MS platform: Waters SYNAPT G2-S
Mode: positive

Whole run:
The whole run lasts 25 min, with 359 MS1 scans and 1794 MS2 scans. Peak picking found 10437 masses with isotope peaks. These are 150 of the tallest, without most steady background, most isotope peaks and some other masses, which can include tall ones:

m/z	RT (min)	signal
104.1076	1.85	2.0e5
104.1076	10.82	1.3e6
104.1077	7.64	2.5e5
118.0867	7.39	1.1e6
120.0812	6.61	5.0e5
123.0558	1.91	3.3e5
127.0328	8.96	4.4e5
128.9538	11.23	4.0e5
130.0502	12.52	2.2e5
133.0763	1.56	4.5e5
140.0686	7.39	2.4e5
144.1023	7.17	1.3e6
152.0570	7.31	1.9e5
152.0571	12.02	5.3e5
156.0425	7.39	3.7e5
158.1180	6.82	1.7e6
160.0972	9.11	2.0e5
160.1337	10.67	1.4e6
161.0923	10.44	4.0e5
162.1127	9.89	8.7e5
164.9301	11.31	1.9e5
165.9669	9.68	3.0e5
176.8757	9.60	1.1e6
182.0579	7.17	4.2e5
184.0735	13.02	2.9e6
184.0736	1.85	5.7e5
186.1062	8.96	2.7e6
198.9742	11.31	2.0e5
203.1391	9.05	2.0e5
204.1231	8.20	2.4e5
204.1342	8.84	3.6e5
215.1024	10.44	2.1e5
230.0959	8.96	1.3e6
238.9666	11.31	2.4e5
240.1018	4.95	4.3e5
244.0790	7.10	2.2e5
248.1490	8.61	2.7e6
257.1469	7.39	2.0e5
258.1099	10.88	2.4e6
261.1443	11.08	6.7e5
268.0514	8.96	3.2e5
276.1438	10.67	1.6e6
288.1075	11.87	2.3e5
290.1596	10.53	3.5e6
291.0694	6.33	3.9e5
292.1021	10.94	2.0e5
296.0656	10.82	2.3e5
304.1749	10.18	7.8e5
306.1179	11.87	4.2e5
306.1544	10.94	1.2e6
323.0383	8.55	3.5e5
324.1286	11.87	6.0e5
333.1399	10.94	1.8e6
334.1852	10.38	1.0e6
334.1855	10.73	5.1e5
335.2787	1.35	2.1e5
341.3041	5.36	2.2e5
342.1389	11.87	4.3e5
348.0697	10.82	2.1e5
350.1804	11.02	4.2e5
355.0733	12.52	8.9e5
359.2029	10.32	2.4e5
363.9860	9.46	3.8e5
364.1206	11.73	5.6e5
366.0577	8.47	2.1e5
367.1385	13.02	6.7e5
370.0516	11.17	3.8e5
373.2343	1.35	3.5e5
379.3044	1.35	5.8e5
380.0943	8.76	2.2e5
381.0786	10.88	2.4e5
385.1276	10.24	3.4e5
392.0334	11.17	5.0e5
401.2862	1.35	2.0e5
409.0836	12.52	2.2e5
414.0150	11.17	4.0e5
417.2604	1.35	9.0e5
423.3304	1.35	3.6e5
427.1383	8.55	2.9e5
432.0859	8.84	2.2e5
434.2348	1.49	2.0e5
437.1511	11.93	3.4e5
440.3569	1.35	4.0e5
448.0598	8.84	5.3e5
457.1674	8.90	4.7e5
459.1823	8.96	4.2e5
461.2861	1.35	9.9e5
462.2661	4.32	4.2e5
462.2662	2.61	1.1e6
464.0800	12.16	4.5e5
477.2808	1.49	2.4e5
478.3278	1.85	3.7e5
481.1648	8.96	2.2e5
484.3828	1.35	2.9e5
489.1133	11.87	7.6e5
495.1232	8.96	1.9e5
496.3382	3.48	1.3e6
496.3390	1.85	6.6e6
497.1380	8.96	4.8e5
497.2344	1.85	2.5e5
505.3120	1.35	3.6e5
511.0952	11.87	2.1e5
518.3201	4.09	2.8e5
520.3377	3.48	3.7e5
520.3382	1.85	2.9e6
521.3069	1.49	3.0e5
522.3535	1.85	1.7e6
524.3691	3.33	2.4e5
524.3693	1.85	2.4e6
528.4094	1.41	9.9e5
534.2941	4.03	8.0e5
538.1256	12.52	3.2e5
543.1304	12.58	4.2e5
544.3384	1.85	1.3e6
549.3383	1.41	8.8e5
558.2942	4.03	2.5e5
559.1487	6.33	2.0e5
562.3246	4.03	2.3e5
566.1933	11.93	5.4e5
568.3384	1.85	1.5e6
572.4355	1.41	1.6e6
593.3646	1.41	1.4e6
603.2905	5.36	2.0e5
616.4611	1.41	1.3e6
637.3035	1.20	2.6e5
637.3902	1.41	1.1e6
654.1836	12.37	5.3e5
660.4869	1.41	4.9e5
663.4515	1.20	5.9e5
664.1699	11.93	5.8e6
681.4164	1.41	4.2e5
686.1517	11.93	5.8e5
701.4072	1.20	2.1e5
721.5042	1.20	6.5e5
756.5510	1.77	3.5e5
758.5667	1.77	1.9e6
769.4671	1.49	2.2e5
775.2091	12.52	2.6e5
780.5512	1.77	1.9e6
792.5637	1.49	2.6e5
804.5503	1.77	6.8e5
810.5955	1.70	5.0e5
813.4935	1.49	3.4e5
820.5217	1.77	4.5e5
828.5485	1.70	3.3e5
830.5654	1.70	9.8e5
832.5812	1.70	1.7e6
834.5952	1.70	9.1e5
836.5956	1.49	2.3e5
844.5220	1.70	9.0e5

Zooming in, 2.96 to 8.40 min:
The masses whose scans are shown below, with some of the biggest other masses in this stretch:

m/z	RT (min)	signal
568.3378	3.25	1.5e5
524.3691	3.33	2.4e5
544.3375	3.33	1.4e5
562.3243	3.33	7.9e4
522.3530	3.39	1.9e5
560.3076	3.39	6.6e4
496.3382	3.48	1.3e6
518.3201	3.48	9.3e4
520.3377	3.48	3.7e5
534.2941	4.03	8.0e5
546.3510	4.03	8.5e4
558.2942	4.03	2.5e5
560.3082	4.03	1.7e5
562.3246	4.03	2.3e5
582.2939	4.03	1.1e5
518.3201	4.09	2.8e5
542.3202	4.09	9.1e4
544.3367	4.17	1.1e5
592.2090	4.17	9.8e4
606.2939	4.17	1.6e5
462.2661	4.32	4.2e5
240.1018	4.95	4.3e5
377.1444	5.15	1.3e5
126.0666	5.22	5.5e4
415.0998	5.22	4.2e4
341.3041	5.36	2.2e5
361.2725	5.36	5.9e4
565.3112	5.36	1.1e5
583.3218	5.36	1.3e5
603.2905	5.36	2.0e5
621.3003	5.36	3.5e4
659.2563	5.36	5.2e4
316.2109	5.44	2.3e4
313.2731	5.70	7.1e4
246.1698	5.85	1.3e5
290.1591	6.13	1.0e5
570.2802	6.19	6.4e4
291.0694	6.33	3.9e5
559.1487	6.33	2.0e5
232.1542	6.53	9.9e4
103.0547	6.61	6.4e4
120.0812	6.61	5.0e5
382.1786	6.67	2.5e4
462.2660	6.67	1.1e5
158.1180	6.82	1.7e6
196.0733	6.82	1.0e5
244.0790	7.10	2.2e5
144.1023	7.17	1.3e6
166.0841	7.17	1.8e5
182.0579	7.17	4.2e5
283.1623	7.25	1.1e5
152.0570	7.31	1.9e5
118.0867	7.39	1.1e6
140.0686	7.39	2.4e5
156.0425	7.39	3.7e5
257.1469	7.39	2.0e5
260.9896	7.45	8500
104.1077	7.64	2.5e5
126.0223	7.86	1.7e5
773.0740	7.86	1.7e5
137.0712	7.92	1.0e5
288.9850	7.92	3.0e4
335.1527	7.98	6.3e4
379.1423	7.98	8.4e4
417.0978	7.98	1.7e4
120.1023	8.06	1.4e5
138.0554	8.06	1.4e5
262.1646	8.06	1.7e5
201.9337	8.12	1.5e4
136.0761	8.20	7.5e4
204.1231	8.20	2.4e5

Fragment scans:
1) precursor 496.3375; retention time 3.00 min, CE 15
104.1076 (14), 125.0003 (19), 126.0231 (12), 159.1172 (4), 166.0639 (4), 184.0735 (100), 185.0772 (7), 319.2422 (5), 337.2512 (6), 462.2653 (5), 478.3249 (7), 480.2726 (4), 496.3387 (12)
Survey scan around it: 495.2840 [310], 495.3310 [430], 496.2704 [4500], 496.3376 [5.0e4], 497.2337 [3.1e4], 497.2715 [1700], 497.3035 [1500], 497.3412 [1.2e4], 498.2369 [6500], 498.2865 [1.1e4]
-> Lipid: LPC 16:0 (C24H50NO7P, [M+H]+).
Peaks:
  496.3387 C24H51NO7P+ precursor
  337.2512 C17H38O4P+
  184.0735 C5H15NO4P+
  166.0639 C5H13NO3P+
  125.0003 C2H6O4P+
  104.1076 C5H14NO+

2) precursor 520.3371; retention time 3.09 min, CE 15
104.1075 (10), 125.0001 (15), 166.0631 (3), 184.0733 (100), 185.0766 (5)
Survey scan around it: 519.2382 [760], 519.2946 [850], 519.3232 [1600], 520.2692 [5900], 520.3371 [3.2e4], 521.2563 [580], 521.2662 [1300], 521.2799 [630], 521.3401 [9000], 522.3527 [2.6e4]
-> Fragments are those of a lysophosphatidylcholine. Mass fits LPC 18:2, C26H50NO7P, as [M+H]+.
Peaks:
  184.0733 C5H15NO4P+
  125.0001 C2H6O4P+
  104.1075 C5H14NO+

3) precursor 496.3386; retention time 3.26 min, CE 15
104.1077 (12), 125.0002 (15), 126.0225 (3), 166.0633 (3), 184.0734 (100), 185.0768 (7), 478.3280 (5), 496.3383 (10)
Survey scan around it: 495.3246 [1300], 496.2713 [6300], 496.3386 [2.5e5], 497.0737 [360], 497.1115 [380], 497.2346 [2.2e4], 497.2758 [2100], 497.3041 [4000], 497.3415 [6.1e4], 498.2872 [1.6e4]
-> Fragments are those of a lysophosphatidylcholine. Mass fits LPC 16:0, C24H50NO7P, as [M+H]+.
Peaks:
  496.3383 C24H51NO7P+ precursor
  184.0734 C5H15NO4P+
  125.0002 C2H6O4P+
  104.1077 C5H14NO+

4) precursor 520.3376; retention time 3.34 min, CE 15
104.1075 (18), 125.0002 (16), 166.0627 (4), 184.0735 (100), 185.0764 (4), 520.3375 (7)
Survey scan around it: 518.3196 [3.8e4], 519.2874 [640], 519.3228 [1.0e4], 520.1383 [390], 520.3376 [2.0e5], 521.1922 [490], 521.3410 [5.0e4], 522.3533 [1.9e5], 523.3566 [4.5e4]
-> lysophosphatidylcholine; LPC 18:2; C26H50NO7P; [M+H]+.
Peaks:
  520.3375 C26H51NO7P+ precursor
  184.0735 C5H15NO4P+
  125.0002 C2H6O4P+
  104.1075 C5H14NO+

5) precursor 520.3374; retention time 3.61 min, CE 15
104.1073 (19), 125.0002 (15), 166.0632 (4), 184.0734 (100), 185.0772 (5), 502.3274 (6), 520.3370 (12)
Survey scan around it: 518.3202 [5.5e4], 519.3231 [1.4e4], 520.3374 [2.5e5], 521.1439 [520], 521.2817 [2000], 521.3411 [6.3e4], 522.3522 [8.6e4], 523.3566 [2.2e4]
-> Lipid: LPC 18:2 (C26H50NO7P, [M+H]+).
Peaks:
  520.3370 C26H51NO7P+ precursor
  184.0734 C5H15NO4P+
  125.0002 C2H6O4P+
  104.1073 C5H14NO+

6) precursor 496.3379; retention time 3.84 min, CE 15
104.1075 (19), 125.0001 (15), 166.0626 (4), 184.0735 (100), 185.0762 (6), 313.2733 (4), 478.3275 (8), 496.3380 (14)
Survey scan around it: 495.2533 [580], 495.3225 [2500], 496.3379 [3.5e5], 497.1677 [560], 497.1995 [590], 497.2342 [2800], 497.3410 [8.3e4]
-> Fragments are those of a lysophosphatidylcholine. Mass fits LPC 16:0, C24H50NO7P, as [M+H]+.
Peaks:
  496.3380 C24H51NO7P+ precursor
  184.0735 C5H15NO4P+
  166.0626 C5H13NO3P+
  125.0001 C2H6O4P+
  104.1075 C5H14NO+

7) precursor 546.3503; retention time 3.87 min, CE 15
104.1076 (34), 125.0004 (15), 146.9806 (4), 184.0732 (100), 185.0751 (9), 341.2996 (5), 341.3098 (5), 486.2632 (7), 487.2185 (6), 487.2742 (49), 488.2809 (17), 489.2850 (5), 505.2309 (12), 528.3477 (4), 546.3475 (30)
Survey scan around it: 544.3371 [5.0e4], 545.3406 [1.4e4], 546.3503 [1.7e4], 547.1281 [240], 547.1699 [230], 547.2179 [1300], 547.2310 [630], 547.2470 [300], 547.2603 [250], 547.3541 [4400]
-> Composition C26H54NNaO7P+; not identified further. This ion alone may not settle the call.
Peaks:
  104.1076 C5H14NO+

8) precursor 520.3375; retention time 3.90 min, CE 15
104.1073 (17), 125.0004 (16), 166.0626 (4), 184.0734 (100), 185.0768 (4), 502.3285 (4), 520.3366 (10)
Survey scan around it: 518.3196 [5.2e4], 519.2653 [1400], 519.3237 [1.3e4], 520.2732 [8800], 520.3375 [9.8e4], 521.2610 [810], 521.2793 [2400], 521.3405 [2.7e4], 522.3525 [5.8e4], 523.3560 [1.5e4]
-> Level 3: LPC 18:2 | C26H50NO7P | [M+H]+.
Peaks:
  520.3366 C26H51NO7P+ precursor
  502.3285 C26H49NO6P+ (H2O lost)
  184.0734 C5H15NO4P+
  125.0004 C2H6O4P+
  104.1073 C5H14NO+

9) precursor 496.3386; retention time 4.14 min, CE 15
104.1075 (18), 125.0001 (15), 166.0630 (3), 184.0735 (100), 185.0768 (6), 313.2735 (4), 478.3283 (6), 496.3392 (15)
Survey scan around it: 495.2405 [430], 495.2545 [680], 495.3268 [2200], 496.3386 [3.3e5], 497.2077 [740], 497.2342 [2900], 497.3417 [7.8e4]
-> Lipid: LPC 16:0 (C24H50NO7P, [M+H]+).
Peaks:
  496.3392 C24H51NO7P+ precursor
  478.3283 C24H49NO6P+ (H2O lost)
  184.0735 C5H15NO4P+
  125.0001 C2H6O4P+
  104.1075 C5H14NO+

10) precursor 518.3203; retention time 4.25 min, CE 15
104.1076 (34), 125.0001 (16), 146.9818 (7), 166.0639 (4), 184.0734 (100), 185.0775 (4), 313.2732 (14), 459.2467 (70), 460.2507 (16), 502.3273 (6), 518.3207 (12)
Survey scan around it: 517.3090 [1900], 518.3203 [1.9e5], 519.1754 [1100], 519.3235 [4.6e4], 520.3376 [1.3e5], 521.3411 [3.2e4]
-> Composition C24H50NNaO7P+; not identified further. Class: Glycerophospholipids.
Peaks:
  518.3207 C24H50NNaO7P+ precursor
  313.2732 C19H37O3+
  146.9818 C2H5NaO4P+
  104.1076 C5H14NO+

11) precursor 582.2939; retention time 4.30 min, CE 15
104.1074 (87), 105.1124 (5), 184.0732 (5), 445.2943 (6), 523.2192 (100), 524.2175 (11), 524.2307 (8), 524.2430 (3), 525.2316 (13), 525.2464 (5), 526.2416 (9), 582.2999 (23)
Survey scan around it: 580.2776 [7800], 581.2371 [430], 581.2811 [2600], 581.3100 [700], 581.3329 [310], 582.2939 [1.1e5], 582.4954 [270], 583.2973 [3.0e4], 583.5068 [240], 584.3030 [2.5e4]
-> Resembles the [M+Na]+ spectrum of LPC O-16:1 (m/z 502.3268); the precursor differs by +HO3P. That gives C24H51NO9P2 ([M+Na]+). The link is tentative.
Peaks:
  582.2999 C24H51NNaO9P2+ precursor
  523.2192 C21H42NaO9P2+ (C3H9N lost)
  104.1074 C5H14NO+

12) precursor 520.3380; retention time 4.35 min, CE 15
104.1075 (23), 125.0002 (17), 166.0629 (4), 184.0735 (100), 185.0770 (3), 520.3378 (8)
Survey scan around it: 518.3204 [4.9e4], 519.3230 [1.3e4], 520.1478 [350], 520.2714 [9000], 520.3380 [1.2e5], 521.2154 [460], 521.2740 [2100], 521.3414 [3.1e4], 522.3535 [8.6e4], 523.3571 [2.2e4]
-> [M+H]+ of LPC 18:2, C26H50NO7P (rule-based lipid annotation).
Peaks:
  520.3378 C26H51NO7P+ precursor
  184.0735 C5H15NO4P+
  125.0002 C2H6O4P+
  104.1075 C5H14NO+

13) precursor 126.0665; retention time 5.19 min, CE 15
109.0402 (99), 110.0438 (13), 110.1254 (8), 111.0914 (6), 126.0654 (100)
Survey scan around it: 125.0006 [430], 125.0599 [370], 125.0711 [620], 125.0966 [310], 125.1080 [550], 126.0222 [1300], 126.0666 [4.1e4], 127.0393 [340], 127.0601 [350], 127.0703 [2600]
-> Ion formula probably C5H8N3O+. A better scan would help confirm this.
Possible structures for C5H7N3O [M+H]+ (probability):
  2-methoxypyrimidin-4-amine, COc1nccc(N)n1 (0.38)
  5-methylcytosine, Cc1cnc(=O)[nH]c1N (0.12)
  none of these (0.50)
Peaks:
  126.0654 C5H8N3O+ precursor
  109.0402 C5H5N2O+ (NH3 lost)

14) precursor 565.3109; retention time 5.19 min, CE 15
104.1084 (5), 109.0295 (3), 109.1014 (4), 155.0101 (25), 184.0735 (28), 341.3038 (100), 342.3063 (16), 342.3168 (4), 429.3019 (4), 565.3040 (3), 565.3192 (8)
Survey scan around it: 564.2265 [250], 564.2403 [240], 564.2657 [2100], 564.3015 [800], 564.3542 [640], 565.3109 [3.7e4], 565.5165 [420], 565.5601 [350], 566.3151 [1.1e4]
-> Ion formula probably C27H50O10P+. This ion alone may not settle the call.

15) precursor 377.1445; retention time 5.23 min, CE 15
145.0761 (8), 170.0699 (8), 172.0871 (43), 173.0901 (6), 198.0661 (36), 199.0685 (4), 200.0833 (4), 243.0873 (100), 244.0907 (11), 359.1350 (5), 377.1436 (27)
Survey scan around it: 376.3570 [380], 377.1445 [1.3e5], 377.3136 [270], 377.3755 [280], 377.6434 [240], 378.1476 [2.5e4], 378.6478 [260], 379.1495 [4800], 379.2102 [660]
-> Level 3: C17H20N4O6 | [M+H]+ | Riboflavin or isomer | Cc1cc2nc3c(=O)[nH]c(=O)nc-3n(CC(O)C(O)C(O)CO)c2cc1C. Class: Pteridines and derivatives.
Peaks:
  377.1436 C17H21N4O6+ precursor
  359.1350 C17H19N4O5+ (H2O lost)
  198.0661 C11H8N3O+
  172.0871 C10H10N3+

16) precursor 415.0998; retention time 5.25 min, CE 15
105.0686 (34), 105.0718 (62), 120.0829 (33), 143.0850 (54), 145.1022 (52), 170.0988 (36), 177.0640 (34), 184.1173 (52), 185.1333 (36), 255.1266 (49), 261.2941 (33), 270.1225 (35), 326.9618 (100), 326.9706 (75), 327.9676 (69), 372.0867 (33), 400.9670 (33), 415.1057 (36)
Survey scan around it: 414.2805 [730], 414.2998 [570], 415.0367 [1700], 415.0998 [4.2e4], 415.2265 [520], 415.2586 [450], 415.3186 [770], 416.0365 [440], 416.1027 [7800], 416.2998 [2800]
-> Comes out with scan 15, and together they fit one molecule, C17H20N4O6, as [M+H]+ there and [M+K]+ here. Going by this scan only: By mass alone: 145.1022 C11H13+.

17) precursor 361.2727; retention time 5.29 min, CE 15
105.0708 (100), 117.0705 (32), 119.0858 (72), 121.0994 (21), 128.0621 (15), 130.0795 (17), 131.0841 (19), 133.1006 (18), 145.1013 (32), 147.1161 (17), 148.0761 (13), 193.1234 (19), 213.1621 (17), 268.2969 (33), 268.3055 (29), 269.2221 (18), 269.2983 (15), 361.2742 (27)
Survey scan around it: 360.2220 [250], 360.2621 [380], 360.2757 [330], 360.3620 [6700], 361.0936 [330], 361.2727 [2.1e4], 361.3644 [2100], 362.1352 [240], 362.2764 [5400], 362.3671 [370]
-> By mass alone: 145.1013 C11H13+, 119.0858 C9H11+, 117.0705 C9H9+, 105.0708 C8H9+.

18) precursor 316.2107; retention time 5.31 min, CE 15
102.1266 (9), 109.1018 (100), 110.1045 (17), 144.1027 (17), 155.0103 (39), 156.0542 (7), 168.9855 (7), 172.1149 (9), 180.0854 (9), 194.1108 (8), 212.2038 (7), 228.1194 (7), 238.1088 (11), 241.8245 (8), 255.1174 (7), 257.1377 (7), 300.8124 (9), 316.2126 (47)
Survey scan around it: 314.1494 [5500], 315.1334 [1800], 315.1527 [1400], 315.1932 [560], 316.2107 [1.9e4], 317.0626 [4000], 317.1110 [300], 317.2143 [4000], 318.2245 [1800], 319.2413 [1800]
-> Ion formula probably C16H30NO5+.
Peaks:
  316.2126 C16H30NO5+ precursor
  144.1027 C7H14NO2+
  109.1018 C8H13+

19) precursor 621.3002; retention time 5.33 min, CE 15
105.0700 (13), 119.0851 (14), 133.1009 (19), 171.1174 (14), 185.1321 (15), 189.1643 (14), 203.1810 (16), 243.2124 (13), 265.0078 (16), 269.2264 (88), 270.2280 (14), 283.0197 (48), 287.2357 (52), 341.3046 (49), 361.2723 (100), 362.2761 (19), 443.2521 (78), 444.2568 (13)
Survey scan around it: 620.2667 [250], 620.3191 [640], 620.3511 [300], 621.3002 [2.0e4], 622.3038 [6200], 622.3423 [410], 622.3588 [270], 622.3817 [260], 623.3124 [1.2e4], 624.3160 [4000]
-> Ion formula probably C29H50O12P+. This ion alone may not settle the call.

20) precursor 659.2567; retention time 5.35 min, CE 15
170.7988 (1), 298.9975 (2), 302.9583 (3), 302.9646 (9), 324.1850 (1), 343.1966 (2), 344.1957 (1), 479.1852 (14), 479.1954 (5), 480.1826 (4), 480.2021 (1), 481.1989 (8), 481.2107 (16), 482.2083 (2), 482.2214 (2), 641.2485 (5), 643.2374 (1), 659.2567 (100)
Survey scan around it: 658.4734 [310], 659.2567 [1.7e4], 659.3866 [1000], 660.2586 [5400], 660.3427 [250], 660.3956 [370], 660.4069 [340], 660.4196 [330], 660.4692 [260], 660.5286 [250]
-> Appears at about the same time as scan 19, and the two masses fit one molecule, C29H49O12P, as [M+H]+ there and [M+K]+ here. From this scan alone: Losses from the precursor: H2O to 641.2485, C6H12O6 to 479.1954.

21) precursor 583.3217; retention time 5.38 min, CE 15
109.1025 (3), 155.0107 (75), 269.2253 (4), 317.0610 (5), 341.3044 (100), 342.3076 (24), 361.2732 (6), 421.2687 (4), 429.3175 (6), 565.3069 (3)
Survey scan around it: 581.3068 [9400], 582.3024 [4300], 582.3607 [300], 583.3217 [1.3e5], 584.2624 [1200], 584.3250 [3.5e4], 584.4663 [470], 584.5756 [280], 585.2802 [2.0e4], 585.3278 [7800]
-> Tentatively the lipid LPI 18:0 (C27H53O12P, [M+H-H2O]+).
Peaks:
  341.3044 C21H41O3+
  155.0107 C3H8O5P+

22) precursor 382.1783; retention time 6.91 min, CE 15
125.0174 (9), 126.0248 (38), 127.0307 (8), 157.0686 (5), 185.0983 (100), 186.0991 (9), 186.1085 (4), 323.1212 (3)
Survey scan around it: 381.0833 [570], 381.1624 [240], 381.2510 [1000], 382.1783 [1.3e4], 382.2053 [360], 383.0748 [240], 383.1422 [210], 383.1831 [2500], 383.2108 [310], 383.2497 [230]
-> Tentative formulas, best first: C18H28N3O4S+ 0.49.

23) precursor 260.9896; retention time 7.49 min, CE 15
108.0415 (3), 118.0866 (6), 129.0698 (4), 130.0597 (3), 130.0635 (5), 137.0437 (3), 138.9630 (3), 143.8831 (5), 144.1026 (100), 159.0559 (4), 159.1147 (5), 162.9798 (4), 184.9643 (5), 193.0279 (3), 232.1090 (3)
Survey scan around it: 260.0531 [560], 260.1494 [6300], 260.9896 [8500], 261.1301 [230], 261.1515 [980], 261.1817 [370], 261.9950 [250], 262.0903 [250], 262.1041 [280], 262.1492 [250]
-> No confident match or formula.

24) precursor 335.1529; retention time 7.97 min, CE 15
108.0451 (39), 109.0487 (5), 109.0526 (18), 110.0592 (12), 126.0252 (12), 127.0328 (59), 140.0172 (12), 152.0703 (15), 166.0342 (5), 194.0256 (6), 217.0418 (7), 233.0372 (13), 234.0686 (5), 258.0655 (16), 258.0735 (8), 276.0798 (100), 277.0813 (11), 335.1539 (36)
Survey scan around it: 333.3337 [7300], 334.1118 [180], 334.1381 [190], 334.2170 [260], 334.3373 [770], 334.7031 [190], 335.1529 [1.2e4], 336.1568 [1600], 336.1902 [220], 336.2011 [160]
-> Tentative formulas, best first: C16H23N4O2S+ 0.39. Losses from the precursor: C3H9N to 276.0798. By mass alone: 108.0451 C6H6NO+.

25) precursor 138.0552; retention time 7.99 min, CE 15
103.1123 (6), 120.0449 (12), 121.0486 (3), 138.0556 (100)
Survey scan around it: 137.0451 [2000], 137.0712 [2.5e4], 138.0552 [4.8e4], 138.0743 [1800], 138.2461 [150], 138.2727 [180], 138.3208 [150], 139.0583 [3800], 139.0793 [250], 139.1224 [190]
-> Ion formula probably C7H8NO2+.
Peaks:
  138.0556 C7H8NO2+ precursor
  120.0449 C7H6NO+ (H2O lost)

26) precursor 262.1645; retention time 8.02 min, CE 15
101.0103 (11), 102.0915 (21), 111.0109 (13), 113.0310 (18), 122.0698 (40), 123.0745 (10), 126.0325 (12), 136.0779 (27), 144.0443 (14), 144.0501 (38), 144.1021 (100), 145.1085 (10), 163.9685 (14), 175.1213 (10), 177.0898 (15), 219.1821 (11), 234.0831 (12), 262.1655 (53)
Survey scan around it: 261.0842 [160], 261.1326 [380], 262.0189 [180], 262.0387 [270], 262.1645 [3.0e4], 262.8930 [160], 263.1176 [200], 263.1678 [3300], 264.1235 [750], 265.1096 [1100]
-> By mass alone: 145.1085 C5H13N4O+, 144.1021 C7H14NO2+, 102.0915 C5H12NO+.

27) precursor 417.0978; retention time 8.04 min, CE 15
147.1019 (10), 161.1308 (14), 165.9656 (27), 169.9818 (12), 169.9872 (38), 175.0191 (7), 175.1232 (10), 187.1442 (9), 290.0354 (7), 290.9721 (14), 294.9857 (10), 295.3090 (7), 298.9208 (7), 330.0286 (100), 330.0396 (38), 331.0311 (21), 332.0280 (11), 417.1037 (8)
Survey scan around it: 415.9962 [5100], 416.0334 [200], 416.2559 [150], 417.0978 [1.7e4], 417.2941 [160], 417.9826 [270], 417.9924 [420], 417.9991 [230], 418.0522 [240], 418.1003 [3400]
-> By mass alone: 147.1019 C7H15O3+.

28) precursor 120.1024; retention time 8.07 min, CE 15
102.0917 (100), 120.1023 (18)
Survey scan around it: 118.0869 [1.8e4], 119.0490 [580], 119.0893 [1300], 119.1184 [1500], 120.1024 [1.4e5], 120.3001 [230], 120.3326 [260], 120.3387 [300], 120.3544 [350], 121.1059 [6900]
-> Losses from the precursor: H2O to 102.0917. By mass alone: 102.0917 C5H12NO+.

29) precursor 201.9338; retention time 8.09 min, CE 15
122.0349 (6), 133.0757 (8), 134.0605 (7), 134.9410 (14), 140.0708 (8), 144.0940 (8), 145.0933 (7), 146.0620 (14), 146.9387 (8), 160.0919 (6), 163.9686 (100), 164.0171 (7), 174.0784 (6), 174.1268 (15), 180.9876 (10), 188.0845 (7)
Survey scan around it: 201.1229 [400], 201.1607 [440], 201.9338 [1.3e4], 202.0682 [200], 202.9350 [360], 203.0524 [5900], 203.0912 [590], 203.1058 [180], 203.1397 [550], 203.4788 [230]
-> Not annotated.

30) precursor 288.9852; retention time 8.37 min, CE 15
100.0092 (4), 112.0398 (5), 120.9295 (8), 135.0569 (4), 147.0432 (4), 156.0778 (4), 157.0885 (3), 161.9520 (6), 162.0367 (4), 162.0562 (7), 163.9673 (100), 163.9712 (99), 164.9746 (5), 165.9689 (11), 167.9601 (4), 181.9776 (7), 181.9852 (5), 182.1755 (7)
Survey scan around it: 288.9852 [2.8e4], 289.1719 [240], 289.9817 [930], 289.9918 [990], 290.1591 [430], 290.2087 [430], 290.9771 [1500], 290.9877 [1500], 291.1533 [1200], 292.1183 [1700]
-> Tentative formulas, best first: C10H10ClN2O2S2+ 0.15.

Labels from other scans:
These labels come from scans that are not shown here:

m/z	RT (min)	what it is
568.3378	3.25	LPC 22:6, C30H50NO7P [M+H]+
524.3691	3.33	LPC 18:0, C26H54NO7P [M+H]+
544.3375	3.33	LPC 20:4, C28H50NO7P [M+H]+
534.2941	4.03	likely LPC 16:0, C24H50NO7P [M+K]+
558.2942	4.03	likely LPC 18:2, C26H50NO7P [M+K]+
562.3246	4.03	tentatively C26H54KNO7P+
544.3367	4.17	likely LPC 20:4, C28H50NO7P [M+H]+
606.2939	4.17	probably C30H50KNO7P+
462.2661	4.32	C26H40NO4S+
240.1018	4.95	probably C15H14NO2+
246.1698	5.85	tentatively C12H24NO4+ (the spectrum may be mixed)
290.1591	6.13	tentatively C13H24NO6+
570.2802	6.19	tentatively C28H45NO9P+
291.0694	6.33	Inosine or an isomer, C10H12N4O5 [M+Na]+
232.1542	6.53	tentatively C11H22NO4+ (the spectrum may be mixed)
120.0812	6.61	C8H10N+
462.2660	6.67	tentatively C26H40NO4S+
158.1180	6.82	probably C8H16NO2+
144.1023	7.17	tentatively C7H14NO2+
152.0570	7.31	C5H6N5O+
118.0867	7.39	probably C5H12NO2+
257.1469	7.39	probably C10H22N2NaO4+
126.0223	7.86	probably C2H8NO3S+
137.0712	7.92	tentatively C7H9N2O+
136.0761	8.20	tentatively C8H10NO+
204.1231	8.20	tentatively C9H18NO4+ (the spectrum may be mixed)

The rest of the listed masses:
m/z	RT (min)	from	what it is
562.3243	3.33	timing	probably [M+K]+ of the molecule that gives 524.3691 (LPC 18:0)
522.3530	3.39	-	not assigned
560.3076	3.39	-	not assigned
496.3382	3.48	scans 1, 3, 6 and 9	LPC 16:0, C24H50NO7P [M+H]+
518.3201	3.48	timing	probably [M+Na]+ of the molecule that gives 496.3382 (LPC 16:0)
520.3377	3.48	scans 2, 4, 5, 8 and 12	LPC 18:2, C26H50NO7P [M+H]+
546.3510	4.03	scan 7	probably C26H54NNaO7P+
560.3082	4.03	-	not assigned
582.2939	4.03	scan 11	probably C24H51NO9P2 [M+Na]+
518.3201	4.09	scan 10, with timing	probably [M+Na]+ of the molecule that gives 534.2941 (likely LPC 16:0)
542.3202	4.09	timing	probably [M+Na]+ of the molecule that gives 558.2942 (likely LPC 18:2)
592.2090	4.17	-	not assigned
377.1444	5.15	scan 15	tentatively Riboflavin or an isomer, C17H20N4O6 [M+H]+
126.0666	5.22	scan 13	tentatively C5H8N3O+
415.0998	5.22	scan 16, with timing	probably [M+K]+ of the molecule that gives 377.1444 (tentatively Riboflavin or an isomer)
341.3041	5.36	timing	probably an in-source fragment of the molecule that gives 583.3218 (tentatively LPI 18:0)
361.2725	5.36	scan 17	not assigned
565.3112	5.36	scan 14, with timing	probably [M+H-2H2O]+ of the molecule that gives 583.3218 (tentatively LPI 18:0)
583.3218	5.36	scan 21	tentatively LPI 18:0, C27H53O12P [M+H-H2O]+
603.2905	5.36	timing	probably [M+H-H2O]+ of the molecule that gives 621.3003 (tentatively C29H49O12P)
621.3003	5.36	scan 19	tentatively C29H50O12P+, which with 659.2563 and 603.2905 fits [M+H]+ of C29H49O12P
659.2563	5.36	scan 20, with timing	probably [M+K]+ of the molecule that gives 621.3003 (tentatively C29H49O12P)
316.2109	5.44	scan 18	tentatively C16H30NO5+
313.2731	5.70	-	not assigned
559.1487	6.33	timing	probably [2M+Na]+ of the molecule that gives 291.0694 (Inosine or an isomer)
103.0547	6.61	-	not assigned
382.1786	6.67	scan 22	not assigned
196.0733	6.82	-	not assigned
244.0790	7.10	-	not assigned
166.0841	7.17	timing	probably [M+Na]+ of the molecule that gives 144.1023 (tentatively C7H13NO2)
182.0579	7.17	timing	probably [M+K]+ of the molecule that gives 144.1023 (tentatively C7H13NO2)
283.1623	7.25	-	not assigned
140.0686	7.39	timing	probably [M+Na]+ of the molecule that gives 118.0867 (C5H11NO2)
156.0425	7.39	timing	probably [M+K]+ of the molecule that gives 118.0867 (C5H11NO2)
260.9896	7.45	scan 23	not assigned
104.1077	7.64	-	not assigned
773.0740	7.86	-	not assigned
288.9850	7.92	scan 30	not assigned
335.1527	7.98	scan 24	not assigned
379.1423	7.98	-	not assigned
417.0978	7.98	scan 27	not assigned
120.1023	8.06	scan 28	not assigned
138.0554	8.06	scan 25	tentatively C7H8NO2+
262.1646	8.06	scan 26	not assigned
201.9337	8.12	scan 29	not assigned

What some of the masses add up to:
- At 3.33 min, 2 masses probably come from one molecule, LPC 18:0 (C26H54NO7P): 524.3691 [M+H]+ and 562.3243 [M+K]+.
- At 3.48 min, 2 masses probably come from one molecule, LPC 16:0 (C24H50NO7P): 496.3382 [M+H]+ and 518.3201 [M+Na]+.
- At 4.03 min, 2 masses probably come from one molecule, likely LPC 16:0 (C24H50NO7P): 534.2941 [M+K]+ and 518.3201 [M+Na]+.
- At 4.03 min, 2 masses probably come from one molecule, likely LPC 18:2 (C26H50NO7P): 558.2942 [M+K]+ and 542.3202 [M+Na]+.
- At 5.15 min, 2 masses probably come from one molecule, tentatively Riboflavin or an isomer (C17H20N4O6): 377.1444 [M+H]+ and 415.0998 [M+K]+.
- At 5.36 min, 3 masses probably come from one molecule, tentatively LPI 18:0 (C27H53O12P): 583.3218 [M+H-H2O]+, 565.3112 [M+H-2H2O]+ and 341.3041 fragment.
- At 5.36 min, 3 masses probably come from one molecule, C29H49O12P: 621.3003 [M+H]+, 659.2563 [M+K]+ and 603.2905 [M+H-H2O]+.
- At 6.33 min, 2 masses probably come from one molecule, Inosine or an isomer (C10H12N4O5): 291.0694 [M+Na]+ and 559.1487 [2M+Na]+.
- At 7.17 min, 3 masses probably come from one molecule, C7H13NO2: 144.1023 [M+H]+, 166.0841 [M+Na]+ and 182.0579 [M+K]+.
- At 7.39 min, 3 masses probably come from one molecule, C5H11NO2: 118.0867 [M+H]+, 140.0686 [M+Na]+ and 156.0425 [M+K]+.